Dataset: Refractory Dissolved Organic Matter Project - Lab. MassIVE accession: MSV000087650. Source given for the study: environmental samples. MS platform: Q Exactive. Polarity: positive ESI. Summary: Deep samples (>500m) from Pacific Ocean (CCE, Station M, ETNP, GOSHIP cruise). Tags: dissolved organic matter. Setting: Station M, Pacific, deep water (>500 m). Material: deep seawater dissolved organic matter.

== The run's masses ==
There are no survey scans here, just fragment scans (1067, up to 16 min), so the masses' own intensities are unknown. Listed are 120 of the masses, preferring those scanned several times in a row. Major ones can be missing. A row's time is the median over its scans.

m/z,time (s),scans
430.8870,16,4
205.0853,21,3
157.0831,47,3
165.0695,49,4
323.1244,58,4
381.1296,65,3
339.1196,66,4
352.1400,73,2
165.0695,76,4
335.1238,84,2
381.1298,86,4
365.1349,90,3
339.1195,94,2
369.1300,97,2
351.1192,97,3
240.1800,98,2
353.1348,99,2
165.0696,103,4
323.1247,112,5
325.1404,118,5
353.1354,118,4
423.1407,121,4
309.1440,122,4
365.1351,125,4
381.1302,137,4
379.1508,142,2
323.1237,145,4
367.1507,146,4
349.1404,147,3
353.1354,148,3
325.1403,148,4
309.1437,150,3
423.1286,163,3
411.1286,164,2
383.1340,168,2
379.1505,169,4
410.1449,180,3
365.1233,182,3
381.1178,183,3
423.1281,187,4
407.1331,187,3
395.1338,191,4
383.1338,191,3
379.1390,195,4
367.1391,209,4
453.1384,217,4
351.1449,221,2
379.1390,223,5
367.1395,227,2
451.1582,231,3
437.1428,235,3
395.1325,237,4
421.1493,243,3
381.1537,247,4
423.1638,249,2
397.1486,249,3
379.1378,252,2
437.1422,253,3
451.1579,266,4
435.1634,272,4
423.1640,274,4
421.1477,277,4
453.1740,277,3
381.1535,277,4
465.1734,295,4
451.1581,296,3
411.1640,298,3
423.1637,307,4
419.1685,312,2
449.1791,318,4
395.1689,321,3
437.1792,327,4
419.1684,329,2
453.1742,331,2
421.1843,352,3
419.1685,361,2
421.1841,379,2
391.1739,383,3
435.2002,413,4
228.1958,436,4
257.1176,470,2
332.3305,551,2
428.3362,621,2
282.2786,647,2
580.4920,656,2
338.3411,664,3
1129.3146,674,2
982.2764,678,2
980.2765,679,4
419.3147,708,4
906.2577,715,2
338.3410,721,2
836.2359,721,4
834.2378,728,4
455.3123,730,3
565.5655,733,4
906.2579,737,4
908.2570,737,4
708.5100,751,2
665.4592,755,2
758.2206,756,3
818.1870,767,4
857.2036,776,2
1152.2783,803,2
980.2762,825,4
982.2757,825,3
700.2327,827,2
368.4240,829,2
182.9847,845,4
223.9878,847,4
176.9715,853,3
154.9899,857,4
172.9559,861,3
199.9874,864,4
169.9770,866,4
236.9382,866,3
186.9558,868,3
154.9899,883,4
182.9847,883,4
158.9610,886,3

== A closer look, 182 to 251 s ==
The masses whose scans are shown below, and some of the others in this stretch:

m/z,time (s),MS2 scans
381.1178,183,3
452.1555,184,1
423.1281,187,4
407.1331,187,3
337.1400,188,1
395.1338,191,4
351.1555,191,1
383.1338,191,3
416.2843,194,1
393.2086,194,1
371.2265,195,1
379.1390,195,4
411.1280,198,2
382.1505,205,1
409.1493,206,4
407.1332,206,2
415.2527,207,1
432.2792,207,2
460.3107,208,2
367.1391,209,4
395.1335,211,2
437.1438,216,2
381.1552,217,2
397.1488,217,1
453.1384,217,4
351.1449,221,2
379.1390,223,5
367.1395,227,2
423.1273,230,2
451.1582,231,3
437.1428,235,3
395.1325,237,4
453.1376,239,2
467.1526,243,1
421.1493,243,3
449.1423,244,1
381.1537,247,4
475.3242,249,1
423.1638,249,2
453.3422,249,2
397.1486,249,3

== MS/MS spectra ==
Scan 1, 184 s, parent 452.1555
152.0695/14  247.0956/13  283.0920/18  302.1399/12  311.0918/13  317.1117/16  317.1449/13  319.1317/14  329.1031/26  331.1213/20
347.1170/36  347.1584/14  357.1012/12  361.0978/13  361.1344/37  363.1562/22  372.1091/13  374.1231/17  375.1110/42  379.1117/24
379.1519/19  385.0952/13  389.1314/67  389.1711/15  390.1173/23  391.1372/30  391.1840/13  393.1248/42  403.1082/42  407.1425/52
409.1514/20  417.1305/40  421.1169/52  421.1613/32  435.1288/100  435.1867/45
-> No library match. No confident formula. Mass differences fit NH3 to 435.1288. By mass alone: 152.0695 C8H10NO2+.

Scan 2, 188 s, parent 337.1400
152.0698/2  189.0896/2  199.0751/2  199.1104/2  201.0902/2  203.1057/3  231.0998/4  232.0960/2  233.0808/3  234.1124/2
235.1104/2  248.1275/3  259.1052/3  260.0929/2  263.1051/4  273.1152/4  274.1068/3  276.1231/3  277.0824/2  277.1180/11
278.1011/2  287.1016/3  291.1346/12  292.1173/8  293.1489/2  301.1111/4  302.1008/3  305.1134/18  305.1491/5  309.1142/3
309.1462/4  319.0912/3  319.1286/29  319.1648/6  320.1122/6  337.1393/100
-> Best ion formula, uncertain: C16H21N2O6+.

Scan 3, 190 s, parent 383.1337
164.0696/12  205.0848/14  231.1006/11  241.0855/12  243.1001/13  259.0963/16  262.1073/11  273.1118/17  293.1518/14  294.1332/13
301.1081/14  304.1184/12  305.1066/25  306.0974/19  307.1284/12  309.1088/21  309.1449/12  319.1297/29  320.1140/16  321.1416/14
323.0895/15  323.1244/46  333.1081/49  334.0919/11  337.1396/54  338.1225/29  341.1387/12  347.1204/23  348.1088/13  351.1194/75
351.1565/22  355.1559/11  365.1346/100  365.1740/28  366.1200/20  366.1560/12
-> Reads as metal adduct ion.

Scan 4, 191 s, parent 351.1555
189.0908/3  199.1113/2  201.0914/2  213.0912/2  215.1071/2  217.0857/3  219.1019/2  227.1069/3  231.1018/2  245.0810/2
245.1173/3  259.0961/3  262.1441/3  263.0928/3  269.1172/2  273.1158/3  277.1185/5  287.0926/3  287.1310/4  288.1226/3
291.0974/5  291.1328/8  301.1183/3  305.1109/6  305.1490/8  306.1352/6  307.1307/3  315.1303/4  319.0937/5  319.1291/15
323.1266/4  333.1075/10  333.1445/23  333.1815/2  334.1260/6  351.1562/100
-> Ion formula C20H24NaO4+; adduct and structure open. A better scan would help confirm this.

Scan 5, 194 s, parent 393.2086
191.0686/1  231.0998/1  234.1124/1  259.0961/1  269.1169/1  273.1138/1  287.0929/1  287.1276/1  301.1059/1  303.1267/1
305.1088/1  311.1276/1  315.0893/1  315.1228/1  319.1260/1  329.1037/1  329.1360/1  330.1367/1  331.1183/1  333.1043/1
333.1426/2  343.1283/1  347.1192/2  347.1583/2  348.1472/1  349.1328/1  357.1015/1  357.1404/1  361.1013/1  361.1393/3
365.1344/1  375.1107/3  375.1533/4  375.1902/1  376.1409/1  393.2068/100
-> Likely calcium adduct ion: CaC16H37N2O4S+.

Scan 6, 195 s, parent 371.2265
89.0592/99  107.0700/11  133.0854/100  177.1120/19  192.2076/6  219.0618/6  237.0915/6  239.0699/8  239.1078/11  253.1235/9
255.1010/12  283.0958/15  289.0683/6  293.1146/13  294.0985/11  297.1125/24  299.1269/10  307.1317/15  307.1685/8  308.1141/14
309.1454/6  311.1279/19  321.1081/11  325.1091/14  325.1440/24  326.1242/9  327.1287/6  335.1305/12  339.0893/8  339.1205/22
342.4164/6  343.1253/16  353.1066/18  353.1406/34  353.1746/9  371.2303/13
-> Best ion formula, uncertain: C16H35O9+.

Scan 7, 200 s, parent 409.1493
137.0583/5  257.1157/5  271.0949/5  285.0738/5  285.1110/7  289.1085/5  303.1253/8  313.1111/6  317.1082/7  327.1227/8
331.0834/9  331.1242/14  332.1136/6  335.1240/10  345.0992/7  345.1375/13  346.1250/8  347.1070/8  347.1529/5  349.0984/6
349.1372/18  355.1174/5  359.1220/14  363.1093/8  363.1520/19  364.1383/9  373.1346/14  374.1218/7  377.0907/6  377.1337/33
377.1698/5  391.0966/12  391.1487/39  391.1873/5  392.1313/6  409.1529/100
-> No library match. No confident formula. Mass differences fit 3 H2O to 355.1174.

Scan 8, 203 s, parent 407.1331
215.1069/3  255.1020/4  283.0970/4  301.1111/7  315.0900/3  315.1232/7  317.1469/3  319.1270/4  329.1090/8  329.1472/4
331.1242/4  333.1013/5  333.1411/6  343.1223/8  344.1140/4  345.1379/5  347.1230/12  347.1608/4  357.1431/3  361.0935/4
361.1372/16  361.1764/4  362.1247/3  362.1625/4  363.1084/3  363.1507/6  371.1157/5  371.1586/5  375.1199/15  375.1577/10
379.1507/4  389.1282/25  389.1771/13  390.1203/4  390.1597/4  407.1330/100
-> Best ion formula, uncertain: C20H23O9+. A better scan would help confirm this.

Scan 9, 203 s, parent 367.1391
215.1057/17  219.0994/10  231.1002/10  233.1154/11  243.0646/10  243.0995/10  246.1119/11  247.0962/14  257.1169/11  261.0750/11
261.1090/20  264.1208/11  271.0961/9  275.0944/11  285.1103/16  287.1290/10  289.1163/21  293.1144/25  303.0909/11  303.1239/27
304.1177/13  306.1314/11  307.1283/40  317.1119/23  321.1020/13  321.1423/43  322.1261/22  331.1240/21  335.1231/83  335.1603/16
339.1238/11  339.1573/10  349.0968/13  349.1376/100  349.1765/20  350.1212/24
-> Best ion formula, uncertain: C18H23O8+. A better scan would help confirm this.

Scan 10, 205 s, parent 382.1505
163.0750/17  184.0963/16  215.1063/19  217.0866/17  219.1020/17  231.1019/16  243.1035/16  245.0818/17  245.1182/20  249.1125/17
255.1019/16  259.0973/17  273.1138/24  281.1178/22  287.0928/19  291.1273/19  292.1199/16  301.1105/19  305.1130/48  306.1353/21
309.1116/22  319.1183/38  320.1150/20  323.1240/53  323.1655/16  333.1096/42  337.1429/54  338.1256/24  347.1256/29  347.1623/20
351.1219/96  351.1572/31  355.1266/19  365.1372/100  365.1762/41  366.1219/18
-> Reads as metal adduct ion. A better scan would help confirm this.

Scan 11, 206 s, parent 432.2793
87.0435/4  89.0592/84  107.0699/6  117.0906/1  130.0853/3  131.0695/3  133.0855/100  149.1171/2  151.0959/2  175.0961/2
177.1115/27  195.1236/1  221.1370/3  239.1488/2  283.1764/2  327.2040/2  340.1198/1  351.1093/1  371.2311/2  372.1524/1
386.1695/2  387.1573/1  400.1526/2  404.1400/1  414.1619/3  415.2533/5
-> [M+NH4]+ of C18H38O10, probably Nonaethylene glycol, OCCOCCOCCOCCOCCOCCOCCOCCOCCO.
Peak assignments: m/z 87.0435 C4H7O2+ | m/z 89.0592 C4H9O2+ (piece *CCOCCO) | m/z 107.0699 C4H11O3+ (piece *OCCOCCO) | m/z 133.0855 C6H13O3+ (piece *CCOCCOCCO) | m/z 177.1115 C8H17O4+ (piece *CCOCCOCCOCCO)
Structure candidates for C18H38O10 [M+NH4]+, most likely first: Nonaethylene glycol, OCCOCCOCCOCCOCCOCCOCCOCCOCCO 87% | none of these 13%

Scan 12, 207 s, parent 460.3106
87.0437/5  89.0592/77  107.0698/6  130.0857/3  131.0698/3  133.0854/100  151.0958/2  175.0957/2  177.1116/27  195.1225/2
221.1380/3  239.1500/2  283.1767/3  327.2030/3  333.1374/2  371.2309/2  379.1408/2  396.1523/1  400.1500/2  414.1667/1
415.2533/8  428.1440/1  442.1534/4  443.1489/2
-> [M+NH4]+ of C20H42O10; best candidate, uncertain: PEG-10EO, CCOCCOCCOCCOCCOCCOCCOCCOCCOCCO.
Peak assignments: m/z 87.0437 C4H7O2+ | m/z 89.0592 C4H9O2+ | m/z 107.0698 C4H11O3+ | m/z 133.0854 C6H13O3+ | m/z 177.1116 C8H17O4+
Structure candidates for C20H42O10 [M+NH4]+, most likely first: PEG-10EO, CCOCCOCCOCCOCCOCCOCCOCCOCCOCCO 54% | none of these 46%

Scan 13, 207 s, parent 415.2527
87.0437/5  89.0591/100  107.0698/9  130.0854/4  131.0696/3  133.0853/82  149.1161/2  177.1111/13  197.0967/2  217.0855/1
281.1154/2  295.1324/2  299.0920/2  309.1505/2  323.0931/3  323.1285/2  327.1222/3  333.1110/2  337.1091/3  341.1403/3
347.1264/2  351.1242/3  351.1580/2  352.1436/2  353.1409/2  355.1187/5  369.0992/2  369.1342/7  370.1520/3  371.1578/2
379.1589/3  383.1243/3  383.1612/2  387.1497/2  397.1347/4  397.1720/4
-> Comes out with scan 11, and the two masses fit one molecule, C18H38O10, as [M+NH4]+ there and [M+H]+ here. [M+H]+ of C18H38O10, probably Nonaethylene glycol, OCCOCCOCCOCCOCCOCCOCCOCCOCCO.
Peak assignments: m/z 87.0437 C4H7O2+ | m/z 89.0591 C4H9O2+ (piece *CCOCCO) | m/z 107.0698 C4H11O3+ (piece *OCCOCCO) | m/z 133.0853 C6H13O3+ (piece *CCOCCOCCO) | m/z 177.1111 C8H17O4+ (piece *CCOCCOCCOCCO)
Structure candidates for C18H38O10 [M+H]+, most likely first: Nonaethylene glycol, OCCOCCOCCOCCOCCOCCOCCOCCOCCO 89% | none of these 11%

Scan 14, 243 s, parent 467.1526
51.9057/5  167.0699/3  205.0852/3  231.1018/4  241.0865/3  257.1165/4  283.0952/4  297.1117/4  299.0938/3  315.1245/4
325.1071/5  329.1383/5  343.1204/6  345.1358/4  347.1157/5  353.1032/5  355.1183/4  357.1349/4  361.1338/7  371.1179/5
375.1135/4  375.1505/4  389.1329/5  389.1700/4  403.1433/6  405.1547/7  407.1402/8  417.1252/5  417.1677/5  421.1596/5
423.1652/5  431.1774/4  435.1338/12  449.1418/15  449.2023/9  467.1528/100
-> Best ion formula, uncertain: C22H27O11+. A better scan would help confirm this.

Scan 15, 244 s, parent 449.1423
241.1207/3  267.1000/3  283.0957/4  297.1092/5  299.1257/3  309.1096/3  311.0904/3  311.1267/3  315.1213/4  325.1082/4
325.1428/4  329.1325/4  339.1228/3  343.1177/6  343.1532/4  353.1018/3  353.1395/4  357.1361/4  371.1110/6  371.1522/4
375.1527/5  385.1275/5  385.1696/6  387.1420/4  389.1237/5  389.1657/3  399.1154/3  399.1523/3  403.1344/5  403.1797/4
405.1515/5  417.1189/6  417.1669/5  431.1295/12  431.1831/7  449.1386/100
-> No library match. No confident formula. Mass differences fit CO2 to 405.1515.

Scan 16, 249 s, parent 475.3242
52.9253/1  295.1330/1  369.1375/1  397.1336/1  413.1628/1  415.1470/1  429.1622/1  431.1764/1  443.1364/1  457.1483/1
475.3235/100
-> Best ion formula, uncertain: C24H44N4NaO4+. This ion alone may not settle the call.

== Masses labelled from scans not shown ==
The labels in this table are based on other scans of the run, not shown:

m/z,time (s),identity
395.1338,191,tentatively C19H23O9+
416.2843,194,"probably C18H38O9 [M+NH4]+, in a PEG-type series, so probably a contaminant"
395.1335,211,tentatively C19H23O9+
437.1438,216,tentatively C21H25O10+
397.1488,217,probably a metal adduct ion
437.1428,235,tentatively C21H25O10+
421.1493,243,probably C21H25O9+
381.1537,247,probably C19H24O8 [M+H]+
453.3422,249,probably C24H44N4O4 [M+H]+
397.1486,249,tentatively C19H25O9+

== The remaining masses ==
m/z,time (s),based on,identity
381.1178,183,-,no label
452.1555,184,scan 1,no label
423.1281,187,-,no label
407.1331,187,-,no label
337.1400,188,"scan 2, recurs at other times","tentatively C16H21N2O6+ (perhaps background, or a peak's tail)"
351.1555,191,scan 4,probably C20H24NaO4+
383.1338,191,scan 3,probably a metal adduct ion
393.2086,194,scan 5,probably a calcium adduct ion
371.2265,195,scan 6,tentatively C16H35O9+
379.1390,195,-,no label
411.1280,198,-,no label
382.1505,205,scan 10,probably a metal adduct ion
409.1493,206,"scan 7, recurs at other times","no label (perhaps background, or a peak's tail)"
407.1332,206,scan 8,tentatively C20H23O9+
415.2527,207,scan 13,"likely Nonaethylene glycol, C18H38O10 [M+H]+, usually a lab contaminant"
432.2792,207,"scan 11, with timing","probably [M+NH4]+ of the molecule that gives 415.2527 (likely Nonaethylene glycol), usually a lab contaminant"
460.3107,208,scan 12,"tentatively PEG-10EO, C20H42O10 [M+NH4]+, usually a lab contaminant"
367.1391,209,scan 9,tentatively C18H23O8+
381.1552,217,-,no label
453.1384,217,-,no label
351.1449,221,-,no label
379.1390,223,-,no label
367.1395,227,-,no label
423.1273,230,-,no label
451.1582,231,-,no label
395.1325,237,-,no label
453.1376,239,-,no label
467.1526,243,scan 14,tentatively C22H27O11+
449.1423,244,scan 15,no label
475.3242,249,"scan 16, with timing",probably [M+Na]+ of the molecule that gives 453.3422 (C24H44N4O4)
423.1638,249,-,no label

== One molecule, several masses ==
- At 207 s, 2 masses probably come from one molecule, likely Nonaethylene glycol (C18H38O10), usually a lab contaminant: 415.2527 [M+H]+ and 432.2792 [M+NH4]+.
- At 249 s, 2 masses probably come from one molecule, C24H44N4O4: 453.3422 [M+H]+ and 475.3242 [M+Na]+.